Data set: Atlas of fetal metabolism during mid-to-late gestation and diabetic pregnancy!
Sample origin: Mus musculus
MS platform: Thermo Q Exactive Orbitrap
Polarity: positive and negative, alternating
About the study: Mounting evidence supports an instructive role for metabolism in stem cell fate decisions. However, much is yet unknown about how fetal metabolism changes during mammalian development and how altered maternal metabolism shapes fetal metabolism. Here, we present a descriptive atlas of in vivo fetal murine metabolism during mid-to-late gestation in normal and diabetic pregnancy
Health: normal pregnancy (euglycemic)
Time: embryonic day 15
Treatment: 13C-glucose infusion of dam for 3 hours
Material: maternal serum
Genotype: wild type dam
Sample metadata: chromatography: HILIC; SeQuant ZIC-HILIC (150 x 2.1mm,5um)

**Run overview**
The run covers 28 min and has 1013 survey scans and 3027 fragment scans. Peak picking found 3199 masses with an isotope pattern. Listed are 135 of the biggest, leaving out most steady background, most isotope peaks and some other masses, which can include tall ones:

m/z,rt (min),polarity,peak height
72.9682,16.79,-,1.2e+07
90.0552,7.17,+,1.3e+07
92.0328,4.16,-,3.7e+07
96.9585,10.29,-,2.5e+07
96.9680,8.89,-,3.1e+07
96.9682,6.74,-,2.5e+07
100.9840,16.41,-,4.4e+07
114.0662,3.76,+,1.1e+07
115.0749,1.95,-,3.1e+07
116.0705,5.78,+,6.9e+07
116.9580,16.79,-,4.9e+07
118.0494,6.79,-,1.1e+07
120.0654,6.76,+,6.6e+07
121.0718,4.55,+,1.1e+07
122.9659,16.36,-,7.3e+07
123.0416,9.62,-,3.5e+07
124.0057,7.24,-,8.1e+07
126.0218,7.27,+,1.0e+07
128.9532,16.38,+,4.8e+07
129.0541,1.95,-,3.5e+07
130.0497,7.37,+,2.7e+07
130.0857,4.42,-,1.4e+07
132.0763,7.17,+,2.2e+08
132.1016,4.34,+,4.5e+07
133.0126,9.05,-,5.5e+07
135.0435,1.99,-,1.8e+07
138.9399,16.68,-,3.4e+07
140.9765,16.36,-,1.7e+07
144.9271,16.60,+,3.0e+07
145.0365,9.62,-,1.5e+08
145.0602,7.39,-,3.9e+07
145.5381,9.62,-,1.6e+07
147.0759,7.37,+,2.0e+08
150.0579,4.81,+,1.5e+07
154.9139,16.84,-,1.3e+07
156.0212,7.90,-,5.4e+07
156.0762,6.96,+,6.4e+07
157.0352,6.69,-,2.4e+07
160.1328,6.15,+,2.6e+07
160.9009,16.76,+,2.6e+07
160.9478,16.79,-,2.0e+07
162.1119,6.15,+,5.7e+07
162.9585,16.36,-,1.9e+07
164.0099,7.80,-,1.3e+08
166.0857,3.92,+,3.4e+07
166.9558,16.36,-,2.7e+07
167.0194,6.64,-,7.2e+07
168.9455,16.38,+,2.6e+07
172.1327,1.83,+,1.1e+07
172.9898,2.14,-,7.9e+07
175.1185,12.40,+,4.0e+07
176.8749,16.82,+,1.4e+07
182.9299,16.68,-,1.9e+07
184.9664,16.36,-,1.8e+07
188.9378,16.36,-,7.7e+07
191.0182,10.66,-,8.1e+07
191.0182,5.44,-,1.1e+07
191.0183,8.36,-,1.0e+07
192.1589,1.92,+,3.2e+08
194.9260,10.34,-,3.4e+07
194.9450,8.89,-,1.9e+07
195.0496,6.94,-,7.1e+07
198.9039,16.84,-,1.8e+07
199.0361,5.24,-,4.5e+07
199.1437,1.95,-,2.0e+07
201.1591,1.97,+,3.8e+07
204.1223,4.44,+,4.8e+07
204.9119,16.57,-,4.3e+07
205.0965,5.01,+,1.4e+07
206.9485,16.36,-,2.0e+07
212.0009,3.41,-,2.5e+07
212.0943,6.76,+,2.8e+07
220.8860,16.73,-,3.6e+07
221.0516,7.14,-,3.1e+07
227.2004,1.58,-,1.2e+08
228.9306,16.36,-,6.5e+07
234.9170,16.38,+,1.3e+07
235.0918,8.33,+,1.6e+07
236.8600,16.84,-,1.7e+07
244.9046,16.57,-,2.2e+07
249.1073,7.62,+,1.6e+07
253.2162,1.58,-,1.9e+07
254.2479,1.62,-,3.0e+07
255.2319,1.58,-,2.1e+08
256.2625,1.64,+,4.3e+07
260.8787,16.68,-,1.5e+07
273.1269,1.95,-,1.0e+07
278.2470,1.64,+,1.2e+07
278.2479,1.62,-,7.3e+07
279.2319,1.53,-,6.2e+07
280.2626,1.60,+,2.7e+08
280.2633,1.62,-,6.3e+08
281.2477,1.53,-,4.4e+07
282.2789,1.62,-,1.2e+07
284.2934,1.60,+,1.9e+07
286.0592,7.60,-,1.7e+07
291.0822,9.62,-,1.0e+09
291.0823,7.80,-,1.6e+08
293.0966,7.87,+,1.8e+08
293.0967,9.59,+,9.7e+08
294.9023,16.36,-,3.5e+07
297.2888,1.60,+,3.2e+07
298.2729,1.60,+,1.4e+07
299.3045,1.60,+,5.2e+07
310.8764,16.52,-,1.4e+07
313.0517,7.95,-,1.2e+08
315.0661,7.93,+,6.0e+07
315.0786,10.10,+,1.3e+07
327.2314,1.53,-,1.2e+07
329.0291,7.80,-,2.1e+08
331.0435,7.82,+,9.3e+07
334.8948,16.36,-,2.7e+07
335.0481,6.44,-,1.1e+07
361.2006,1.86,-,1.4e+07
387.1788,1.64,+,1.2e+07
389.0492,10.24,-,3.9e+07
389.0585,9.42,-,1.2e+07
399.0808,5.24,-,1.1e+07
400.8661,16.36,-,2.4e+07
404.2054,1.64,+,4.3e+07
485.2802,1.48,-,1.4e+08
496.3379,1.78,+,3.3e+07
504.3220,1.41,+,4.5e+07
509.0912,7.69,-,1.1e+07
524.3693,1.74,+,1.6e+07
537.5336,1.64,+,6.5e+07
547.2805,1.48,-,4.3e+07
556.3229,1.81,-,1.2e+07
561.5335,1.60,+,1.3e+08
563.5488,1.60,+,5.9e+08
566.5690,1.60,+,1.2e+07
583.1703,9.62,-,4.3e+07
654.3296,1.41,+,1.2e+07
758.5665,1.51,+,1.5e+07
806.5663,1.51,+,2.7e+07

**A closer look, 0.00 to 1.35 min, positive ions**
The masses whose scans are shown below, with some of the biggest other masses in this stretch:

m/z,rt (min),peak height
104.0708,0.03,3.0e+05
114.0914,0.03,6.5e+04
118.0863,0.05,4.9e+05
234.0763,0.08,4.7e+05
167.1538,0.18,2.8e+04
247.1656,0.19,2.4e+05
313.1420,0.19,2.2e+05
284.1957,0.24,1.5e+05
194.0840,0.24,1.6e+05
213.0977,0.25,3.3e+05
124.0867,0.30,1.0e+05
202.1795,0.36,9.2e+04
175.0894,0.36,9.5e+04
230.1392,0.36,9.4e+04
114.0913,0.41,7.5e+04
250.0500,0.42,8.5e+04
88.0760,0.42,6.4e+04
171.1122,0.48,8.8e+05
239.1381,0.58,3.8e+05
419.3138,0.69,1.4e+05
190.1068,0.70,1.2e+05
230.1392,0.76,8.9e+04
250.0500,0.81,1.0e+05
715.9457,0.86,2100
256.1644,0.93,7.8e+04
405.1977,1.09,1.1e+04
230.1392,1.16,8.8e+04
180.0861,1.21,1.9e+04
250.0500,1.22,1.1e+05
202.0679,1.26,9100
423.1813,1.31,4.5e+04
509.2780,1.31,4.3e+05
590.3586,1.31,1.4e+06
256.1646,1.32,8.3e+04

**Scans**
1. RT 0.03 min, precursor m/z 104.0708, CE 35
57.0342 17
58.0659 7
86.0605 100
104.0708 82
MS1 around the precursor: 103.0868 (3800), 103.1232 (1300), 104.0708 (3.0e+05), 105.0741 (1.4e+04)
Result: [M+H]+ of C4H9NO2; a weak lead is 3-aminoisobutanoic acid, CC(CN)C(=O)O or something close to it.
Candidates for C4H9NO2 [M+H]+, with the chance of each:
3-aminoisobutanoic acid, CC(CN)C(=O)O: 0.40
other: 0.60
Peak formulas, by exact mass:
57.0342: C3H5O+ loss of CH5NO
58.0659: C3H8N+ loss of CH2O2
86.0605: C4H8NO+ loss of H2O
104.0708: C4H10NO2+ (precursor)

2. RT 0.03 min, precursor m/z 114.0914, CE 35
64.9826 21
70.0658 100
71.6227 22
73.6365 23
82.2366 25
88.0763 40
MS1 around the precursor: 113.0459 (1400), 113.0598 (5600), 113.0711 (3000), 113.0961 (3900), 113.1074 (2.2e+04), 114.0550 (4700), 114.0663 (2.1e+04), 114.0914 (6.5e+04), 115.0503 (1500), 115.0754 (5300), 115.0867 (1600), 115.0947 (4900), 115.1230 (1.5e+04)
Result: Composition C6H12NO+; not identified further.
Candidates for C6H11NO [M+H]+, with the chance of each:
2,4,5-trimethyl-2,5-dihydro-1,3-oxazole, CC1=NC(C)OC1C: 0.14
other: 0.86
Peak formulas, by exact mass:
70.0658: C4H8N+ loss of C2H4O
88.0763: C4H10NO+ loss of C2H2

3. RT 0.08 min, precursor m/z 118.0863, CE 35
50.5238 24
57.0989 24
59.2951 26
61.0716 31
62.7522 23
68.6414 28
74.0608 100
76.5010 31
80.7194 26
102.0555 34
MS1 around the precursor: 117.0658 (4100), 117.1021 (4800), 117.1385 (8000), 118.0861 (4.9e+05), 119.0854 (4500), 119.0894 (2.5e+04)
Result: Composition C5H12NO2+; not identified further. Some main peaks are unassigned, so the spectrum may be mixed.

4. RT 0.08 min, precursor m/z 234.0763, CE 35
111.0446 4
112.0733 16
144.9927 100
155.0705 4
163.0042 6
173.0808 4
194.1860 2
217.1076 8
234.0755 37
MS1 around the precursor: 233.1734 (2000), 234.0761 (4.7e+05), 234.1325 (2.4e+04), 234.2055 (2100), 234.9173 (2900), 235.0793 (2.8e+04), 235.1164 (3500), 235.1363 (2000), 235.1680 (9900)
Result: [M+Na]+ of C7H17NO4S; best candidate, uncertain: C[N+](C)(CCO)CCCS(=O)(=O)[O-].
Candidates for C7H17NO4S [M+Na]+, with the chance of each:
C[N+](C)(CCO)CCCS(=O)(=O)[O-]: 0.59
other: 0.41
Peak formulas, by exact mass:
111.0446: C6H7O2+
112.0733: C4H11NNaO+
144.9927: C3H6NaO3S+ loss of C4H11NO
163.0042: C3H8NaO4S+ loss of C4H9N
234.0755: C7H17NNaO4S+ (precursor)

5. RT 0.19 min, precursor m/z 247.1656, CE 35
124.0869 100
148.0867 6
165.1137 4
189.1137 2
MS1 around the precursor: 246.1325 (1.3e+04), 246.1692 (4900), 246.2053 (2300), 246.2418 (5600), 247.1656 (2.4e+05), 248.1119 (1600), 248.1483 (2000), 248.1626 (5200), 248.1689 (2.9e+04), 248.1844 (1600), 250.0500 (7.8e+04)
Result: Best ion formula, uncertain: C12H19N6+.
Peak formulas, by exact mass:
124.0869: C6H10N3+
148.0867: C8H10N3+ loss of C4H9N3
165.1137: C8H13N4+ loss of C4H6N2

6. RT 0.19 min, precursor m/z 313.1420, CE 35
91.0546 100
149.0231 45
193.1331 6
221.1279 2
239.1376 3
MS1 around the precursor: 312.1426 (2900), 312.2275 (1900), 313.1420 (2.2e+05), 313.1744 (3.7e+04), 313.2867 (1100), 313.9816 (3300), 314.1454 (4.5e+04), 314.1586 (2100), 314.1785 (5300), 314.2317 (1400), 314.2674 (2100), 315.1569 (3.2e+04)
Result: [M+H]+ of C19H20O4; probably Benzyl butyl phthalate, CCCCOC(=O)c1ccccc1C(=O)OCc1ccccc1 or a near isomer.
Peak formulas, by exact mass:
91.0546: C7H7+
149.0231: C8H5O3+

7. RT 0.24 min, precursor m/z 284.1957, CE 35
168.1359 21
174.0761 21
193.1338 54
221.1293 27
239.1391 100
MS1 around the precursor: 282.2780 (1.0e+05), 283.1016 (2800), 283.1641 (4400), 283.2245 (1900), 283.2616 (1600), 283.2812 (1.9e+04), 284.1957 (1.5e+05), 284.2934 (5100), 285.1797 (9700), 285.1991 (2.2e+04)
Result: Best ion formula, uncertain: C14H26N3O3+. A better scan would help confirm this.
Peak formulas, by exact mass:
193.1338: C11H17N2O+ loss of C3H9NO2
221.1293: C12H17N2O2+
239.1391: C12H19N2O3+ loss of C2H7N

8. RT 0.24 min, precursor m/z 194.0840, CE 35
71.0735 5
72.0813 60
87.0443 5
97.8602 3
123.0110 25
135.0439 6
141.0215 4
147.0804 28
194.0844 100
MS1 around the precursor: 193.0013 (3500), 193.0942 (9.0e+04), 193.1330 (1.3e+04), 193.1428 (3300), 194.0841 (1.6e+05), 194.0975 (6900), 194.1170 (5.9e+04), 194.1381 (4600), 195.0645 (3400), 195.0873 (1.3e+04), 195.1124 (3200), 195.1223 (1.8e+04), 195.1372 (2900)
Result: Best ion formula, uncertain: C7H16NO3S+.
Peak formulas, by exact mass:
72.0813: C4H10N+
87.0443: C4H7O2+
123.0110: C3H7O3S+ loss of C4H9N
194.0844: C7H16NO3S+ (precursor)

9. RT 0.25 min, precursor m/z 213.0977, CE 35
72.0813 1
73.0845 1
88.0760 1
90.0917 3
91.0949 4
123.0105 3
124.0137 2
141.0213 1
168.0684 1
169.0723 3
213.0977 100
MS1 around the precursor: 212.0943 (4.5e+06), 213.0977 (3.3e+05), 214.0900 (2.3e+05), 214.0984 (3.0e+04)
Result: Composition C7H18NO4S+; not identified further. The selected precursor is its M+1 isotope peak.

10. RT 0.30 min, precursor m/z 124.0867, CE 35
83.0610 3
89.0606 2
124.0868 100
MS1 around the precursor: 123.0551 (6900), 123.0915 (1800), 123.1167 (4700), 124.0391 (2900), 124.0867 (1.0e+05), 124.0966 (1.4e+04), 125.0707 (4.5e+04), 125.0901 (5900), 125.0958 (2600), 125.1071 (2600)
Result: Best ion formula, uncertain: C6H10N3+. A better scan would help confirm this.
Peak formulas, by exact mass:
83.0610: C4H7N2+ loss of C2H3N
124.0868: C6H10N3+ (precursor)

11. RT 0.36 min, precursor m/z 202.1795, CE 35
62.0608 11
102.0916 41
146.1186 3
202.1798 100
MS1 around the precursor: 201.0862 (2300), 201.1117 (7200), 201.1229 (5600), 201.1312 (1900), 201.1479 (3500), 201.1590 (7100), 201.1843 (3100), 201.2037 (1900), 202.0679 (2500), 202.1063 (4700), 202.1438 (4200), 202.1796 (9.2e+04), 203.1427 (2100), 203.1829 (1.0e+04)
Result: [M+H]+ of C11H23NO2, probably 4-Hydroxy-1-(2-hydroxyethyl)-2,2,6,6-tetramethylpiperidine, CC1(C)CC(O)CC(C)(C)N1CCO. Likely class: Piperidines.
Candidates for C11H23NO2 [M+H]+, with the chance of each:
4-Hydroxy-1-(2-hydroxyethyl)-2,2,6,6-tetramethylpiperidine, CC1(C)CC(O)CC(C)(C)N1CCO: 0.78
1-(2-hydroxyethyl)-2,2,5,6-tetramethylpiperidin-4-ol, CC1C(O)CC(C)(C)N(CCO)C1C: 0.04
1-(2-hydroxyethyl)-2,2,5,5-tetramethylpiperidin-4-ol, CC1(C)CN(CCO)C(C)(C)CC1O: 0.04
other: 0.14
Peak formulas, by exact mass:
62.0608: C2H8NO+
102.0916: C5H12NO+
146.1186: C7H16NO2+ loss of C4H8
202.1798: C11H24NO2+ (precursor)

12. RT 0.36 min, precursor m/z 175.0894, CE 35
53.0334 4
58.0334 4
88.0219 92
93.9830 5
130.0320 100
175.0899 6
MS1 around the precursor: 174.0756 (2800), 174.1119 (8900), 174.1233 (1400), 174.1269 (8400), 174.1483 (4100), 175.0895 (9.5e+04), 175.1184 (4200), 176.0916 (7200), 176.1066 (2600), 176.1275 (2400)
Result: C7H15N2OS+; most likely C7H14N2OS as [M+H]+. No structure assigned.
Candidates for C7H14N2OS [M+H]+, with the chance of each:
N,N-dimethylmorpholine-4-carbothioamide, CN(C)C(=S)N1CCOCC1: 0.36
1,1,3-trimethyl-3-(2-oxopropyl)thiourea, CC(=O)CN(C)C(=S)N(C)C: 0.04
other: 0.60
Peak formulas, by exact mass:
88.0219: C3H6NS+ loss of C4H9NO
130.0320: C5H8NOS+ loss of C2H7N
175.0899: C7H15N2OS+ (precursor)

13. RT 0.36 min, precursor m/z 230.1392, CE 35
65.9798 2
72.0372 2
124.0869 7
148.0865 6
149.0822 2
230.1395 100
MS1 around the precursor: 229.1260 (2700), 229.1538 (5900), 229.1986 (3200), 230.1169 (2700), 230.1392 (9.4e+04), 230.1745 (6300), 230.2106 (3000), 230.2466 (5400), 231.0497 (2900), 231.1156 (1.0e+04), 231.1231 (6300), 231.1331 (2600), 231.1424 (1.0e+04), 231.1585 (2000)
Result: Composition C12H16N5+; not identified further. A better scan would help confirm this.
Peak formulas, by exact mass:
124.0869: C6H10N3+
148.0865: C8H10N3+ loss of C4H6N2
149.0822: C7H9N4+ loss of C5H7N
230.1395: C12H16N5+ (precursor)

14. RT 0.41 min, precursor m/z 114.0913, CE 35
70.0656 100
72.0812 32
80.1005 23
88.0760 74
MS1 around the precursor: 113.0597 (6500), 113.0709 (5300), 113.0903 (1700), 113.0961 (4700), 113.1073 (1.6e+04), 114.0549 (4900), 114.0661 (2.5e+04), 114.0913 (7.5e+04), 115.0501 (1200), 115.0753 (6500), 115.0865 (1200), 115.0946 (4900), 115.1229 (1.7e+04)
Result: C6H12NO+; most likely C6H11NO as [M+H]+. No structure assigned.
Peak formulas, by exact mass:
70.0656: C4H8N+ loss of C2H4O
72.0812: C4H10N+ loss of C2H2O
88.0760: C4H10NO+ loss of C2H2

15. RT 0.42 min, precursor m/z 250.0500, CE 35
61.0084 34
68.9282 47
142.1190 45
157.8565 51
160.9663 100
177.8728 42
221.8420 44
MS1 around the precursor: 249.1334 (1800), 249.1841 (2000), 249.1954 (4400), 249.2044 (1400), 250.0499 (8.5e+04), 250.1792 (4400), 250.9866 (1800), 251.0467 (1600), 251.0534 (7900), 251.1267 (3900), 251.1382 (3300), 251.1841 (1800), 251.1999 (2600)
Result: Reads as inorganic or metal-containing ion.

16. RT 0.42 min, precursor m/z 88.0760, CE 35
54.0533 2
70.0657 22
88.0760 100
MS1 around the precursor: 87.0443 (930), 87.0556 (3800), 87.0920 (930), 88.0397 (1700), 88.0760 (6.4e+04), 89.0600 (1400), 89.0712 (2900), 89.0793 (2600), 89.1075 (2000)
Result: Composition C4H10NO+; not identified further. Possibly formed in the source.
Peak formulas, by exact mass:
70.0657: C4H8N+ loss of H2O
88.0760: C4H10NO+ (precursor)

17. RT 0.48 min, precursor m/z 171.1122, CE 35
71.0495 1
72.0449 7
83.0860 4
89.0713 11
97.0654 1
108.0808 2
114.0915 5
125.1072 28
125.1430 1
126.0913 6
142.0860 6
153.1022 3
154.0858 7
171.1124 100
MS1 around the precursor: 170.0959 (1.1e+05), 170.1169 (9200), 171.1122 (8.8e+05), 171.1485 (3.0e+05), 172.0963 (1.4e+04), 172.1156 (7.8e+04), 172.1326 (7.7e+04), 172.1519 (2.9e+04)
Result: Composition C8H15N2O2+; not identified further.
Candidates for C8H14N2O2 [M+H]+, with the chance of each:
1,5-diazecane-2,6-dione, O=C1CCCCNC(=O)CCN1: 0.10
other: 0.90
Peak formulas, by exact mass:
72.0449: C3H6NO+ loss of C5H9NO
83.0860: C6H11+ loss of C2H4N2O2
89.0713: C3H9N2O+ loss of C5H6O
108.0808: C7H10N+ loss of CH5NO2
114.0915: C6H12NO+ loss of C2H3NO
125.1072: C7H13N2+ loss of CH2O2
126.0913: C7H12NO+ loss of CH3NO
142.0860: C7H12NO2+ loss of CH3N
153.1022: C8H13N2O+ loss of H2O
154.0858: C8H12NO2+ loss of NH3
171.1124: C8H15N2O2+ (precursor)

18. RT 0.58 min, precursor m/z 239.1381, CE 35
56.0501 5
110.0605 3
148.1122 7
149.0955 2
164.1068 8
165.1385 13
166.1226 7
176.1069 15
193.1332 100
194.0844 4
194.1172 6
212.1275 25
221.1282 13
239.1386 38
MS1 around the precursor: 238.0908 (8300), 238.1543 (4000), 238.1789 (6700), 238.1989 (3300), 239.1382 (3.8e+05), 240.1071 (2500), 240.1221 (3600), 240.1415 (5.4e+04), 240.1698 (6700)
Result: Composition C12H19N2O3+; not identified further.
Candidates for C12H18N2O3 [M+H]+, with the chance of each:
O=C(O)C1C2CNCC(C2)C2CCCC(=O)N21: 0.04
2-amino-6-(2-formyl-5-methylpyrrol-1-yl)hexanoic acid, Cc1ccc(C=O)n1CCCCC(N)C(=O)O (in silico): 0.04
O=C(O)C1CC2(CN1)CC1(CCCC1)NC2=O: 0.03
other: 0.89
Peak formulas, by exact mass:
56.0501: C3H6N+
148.1122: C10H14N+ loss of C2H5NO3
164.1068: C10H14NO+ loss of C2H5NO2
165.1385: C10H17N2+ loss of C2H2O3
166.1226: C10H16NO+ loss of C2H3NO2
176.1069: C11H14NO+ loss of CH5NO2
193.1332: C11H17N2O+ loss of CH2O2
194.1172: C11H16NO2+ loss of CH3NO
212.1275: C11H18NO3+ loss of HCN
221.1282: C12H17N2O2+ loss of H2O
239.1386: C12H19N2O3+ (precursor)

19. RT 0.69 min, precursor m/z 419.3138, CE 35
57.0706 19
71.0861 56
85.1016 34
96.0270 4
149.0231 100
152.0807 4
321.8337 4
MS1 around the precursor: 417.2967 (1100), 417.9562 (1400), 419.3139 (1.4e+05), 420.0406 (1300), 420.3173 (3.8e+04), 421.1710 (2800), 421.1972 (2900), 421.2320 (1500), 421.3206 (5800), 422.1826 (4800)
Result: Composition C26H43O4+; not identified further. Likely class: Benzene and substituted derivatives.
Peak formulas, by exact mass:
57.0706: C4H9+
71.0861: C5H11+
85.1016: C6H13+
149.0231: C8H5O3+

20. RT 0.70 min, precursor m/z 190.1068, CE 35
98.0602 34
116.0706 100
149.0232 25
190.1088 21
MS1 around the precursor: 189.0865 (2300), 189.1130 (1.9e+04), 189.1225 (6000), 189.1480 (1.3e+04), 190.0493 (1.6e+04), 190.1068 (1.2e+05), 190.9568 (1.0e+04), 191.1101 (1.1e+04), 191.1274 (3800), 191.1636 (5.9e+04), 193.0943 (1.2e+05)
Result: Composition C8H16NO4+; not identified further. Likely class: Carboxylic acids and derivatives.
Peak formulas, by exact mass:
98.0602: C5H8NO+ loss of C3H8O3
116.0706: C5H10NO2+ loss of C3H6O2
190.1088: C8H16NO4+ (precursor)

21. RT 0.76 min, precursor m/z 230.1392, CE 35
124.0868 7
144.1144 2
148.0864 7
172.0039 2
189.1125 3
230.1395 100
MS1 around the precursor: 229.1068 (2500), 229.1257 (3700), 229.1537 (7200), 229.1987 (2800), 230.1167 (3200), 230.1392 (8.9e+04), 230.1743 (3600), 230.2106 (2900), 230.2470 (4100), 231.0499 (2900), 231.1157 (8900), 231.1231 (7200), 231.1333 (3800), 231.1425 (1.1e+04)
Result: Best ion formula, uncertain: C12H16N5+.
Peak formulas, by exact mass:
124.0868: C6H10N3+
148.0864: C8H10N3+ loss of C4H6N2
189.1125: C10H13N4+ loss of C2H3N
230.1395: C12H16N5+ (precursor)

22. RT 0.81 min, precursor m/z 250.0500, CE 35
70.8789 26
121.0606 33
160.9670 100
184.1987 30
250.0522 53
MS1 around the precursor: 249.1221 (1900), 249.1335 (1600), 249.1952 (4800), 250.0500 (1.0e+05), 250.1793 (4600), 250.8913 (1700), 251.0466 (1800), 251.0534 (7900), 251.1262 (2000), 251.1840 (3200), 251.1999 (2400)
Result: Composition C7H17KNO4S+; not identified further. Another ion of the same compound would help confirm this.
Peak formulas, by exact mass:
160.9670: C3H6KO3S+ loss of C4H11NO
250.0522: C7H17KNO4S+ (precursor)

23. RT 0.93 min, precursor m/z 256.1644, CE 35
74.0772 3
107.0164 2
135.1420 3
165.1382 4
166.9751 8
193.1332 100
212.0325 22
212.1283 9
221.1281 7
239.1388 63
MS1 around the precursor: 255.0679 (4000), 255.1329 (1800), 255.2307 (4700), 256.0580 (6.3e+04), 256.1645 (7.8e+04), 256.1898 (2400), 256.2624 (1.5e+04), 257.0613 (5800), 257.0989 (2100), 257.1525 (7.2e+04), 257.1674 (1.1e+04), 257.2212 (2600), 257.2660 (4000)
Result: C12H22N3O3+; most likely C12H18N2O3 as [M+NH4]+. No structure assigned.
Peak formulas, by exact mass:
165.1382: C10H17N2+ loss of C2H5NO3
193.1332: C11H17N2O+ loss of CH5NO2
212.1283: C11H18NO3+ loss of CH4N2
221.1281: C12H17N2O2+ loss of H2O + NH3
239.1388: C12H19N2O3+ loss of NH3

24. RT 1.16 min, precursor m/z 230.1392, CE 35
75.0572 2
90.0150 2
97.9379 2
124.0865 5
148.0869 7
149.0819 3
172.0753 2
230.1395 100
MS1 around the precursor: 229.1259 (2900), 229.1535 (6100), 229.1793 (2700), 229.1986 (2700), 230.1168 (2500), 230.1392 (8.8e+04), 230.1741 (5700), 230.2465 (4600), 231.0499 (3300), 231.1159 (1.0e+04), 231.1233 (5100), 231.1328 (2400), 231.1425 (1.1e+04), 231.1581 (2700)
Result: Composition C12H16N5+; not identified further.
Peak formulas, by exact mass:
124.0865: C6H10N3+
148.0869: C8H10N3+ loss of C4H6N2
149.0819: C7H9N4+ loss of C5H7N
172.0753: C9H8N4+•
230.1395: C12H16N5+ (precursor)

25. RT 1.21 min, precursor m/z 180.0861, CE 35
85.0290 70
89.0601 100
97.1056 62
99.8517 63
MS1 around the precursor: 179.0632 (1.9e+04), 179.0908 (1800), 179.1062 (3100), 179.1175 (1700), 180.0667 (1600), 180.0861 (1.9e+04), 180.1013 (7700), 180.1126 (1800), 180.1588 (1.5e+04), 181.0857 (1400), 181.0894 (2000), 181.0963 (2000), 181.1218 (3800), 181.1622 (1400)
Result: Composition C6H14NO5+; not identified further.
Peak formulas, by exact mass:
85.0290: C4H5O2+
89.0601: C4H9O2+ loss of C2H5NO3

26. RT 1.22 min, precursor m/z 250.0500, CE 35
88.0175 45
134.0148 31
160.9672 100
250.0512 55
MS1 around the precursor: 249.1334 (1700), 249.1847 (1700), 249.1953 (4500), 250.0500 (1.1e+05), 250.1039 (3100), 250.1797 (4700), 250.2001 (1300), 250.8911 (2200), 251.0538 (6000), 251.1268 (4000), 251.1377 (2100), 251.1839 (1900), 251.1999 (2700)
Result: Composition C7H17KNO4S+; not identified further. Another ion of the same compound would help confirm this.
Peak formulas, by exact mass:
160.9672: C3H6KO3S+ loss of C4H11NO
250.0512: C7H17KNO4S+ (precursor)

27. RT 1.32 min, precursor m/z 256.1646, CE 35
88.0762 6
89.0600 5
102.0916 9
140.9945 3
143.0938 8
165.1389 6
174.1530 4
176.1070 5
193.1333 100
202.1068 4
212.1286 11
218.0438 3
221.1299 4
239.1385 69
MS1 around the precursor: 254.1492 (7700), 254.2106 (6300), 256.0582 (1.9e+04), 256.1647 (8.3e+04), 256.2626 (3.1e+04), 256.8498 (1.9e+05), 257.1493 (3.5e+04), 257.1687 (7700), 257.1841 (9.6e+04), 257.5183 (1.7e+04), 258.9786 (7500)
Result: C12H22N3O3+; most likely C12H18N2O3 as [M+NH4]+. No structure assigned.
Peak formulas, by exact mass:
88.0762: C4H10NO+
102.0916: C5H12NO+
165.1389: C10H17N2+ loss of C2H5NO3
176.1070: C11H14NO+
193.1333: C11H17N2O+ loss of CH5NO2
212.1286: C11H18NO3+ loss of CH4N2
239.1385: C12H19N2O3+ loss of NH3

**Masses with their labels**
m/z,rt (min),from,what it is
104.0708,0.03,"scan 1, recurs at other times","tentatively 3-aminoisobutanoic acid or an isomer, C4H9NO2 [M+H]+ (perhaps background, or a peak's tail)"
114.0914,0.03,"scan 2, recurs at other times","C6H12NO+ (perhaps background, or a peak's tail)"
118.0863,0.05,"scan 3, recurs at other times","probably C5H12NO2+ (the spectrum may be mixed) (perhaps background, or a peak's tail)"
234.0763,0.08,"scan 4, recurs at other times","tentatively C[N+](C)(CCO)CCCS(=O)(=O)[O-], C7H17NO4S [M+Na]+, usually a lab contaminant (perhaps background, or a peak's tail)"
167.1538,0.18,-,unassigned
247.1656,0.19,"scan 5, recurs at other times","tentatively C12H19N6+ (perhaps background, or a peak's tail)"
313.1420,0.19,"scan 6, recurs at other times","likely Benzyl butyl phthalate or an isomer, C19H20O4 [M+H]+, usually a lab contaminant (perhaps background, or a peak's tail)"
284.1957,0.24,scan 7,tentatively C14H26N3O3+
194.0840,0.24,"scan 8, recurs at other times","tentatively C7H16NO3S+ (perhaps background, or a peak's tail)"
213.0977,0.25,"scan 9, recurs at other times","perhaps an isotope peak of C7H18NO4S+ (perhaps background, or a peak's tail)"
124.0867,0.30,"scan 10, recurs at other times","tentatively C6H10N3+ (perhaps background, or a peak's tail)"
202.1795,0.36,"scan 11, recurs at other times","likely 4-Hydroxy-1-(2-hydroxyethyl)-2,2,6,6-tetramethylpiperidine, C11H23NO2 [M+H]+, usually a lab contaminant (perhaps background, or a peak's tail)"
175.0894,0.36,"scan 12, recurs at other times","probably C7H14N2OS [M+H]+ (perhaps background, or a peak's tail)"
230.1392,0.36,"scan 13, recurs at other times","probably C12H16N5+ (perhaps background, or a peak's tail)"
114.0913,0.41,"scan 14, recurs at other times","probably C6H11NO [M+H]+ (perhaps background, or a peak's tail)"
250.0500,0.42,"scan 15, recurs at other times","probably an inorganic or metal-containing ion (perhaps background, or a peak's tail)"
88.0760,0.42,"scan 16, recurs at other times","probably C4H10NO+ (perhaps background, or a peak's tail)"
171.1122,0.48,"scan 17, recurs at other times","C8H15N2O2+ (perhaps background, or a peak's tail)"
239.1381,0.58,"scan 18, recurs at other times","C12H19N2O3+ (perhaps background, or a peak's tail)"
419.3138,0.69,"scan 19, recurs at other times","C26H43O4+ (perhaps background, or a peak's tail)"
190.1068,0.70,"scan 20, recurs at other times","C8H16NO4+ (perhaps background, or a peak's tail)"
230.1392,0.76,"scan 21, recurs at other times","tentatively C12H16N5+ (perhaps background, or a peak's tail)"
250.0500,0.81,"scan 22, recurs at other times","probably C7H17KNO4S+ (perhaps background, or a peak's tail)"
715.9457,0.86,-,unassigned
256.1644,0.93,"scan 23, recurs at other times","probably C12H18N2O3 [M+NH4]+ (perhaps background, or a peak's tail)"
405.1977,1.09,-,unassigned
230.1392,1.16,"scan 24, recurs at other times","C12H16N5+ (perhaps background, or a peak's tail)"
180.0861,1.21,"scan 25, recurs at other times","C6H14NO5+ (perhaps background, or a peak's tail)"
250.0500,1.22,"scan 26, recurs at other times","probably C7H17KNO4S+ (perhaps background, or a peak's tail)"
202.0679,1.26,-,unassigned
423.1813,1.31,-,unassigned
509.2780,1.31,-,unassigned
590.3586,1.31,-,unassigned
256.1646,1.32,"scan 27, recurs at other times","probably C12H18N2O3 [M+NH4]+ (perhaps background, or a peak's tail)"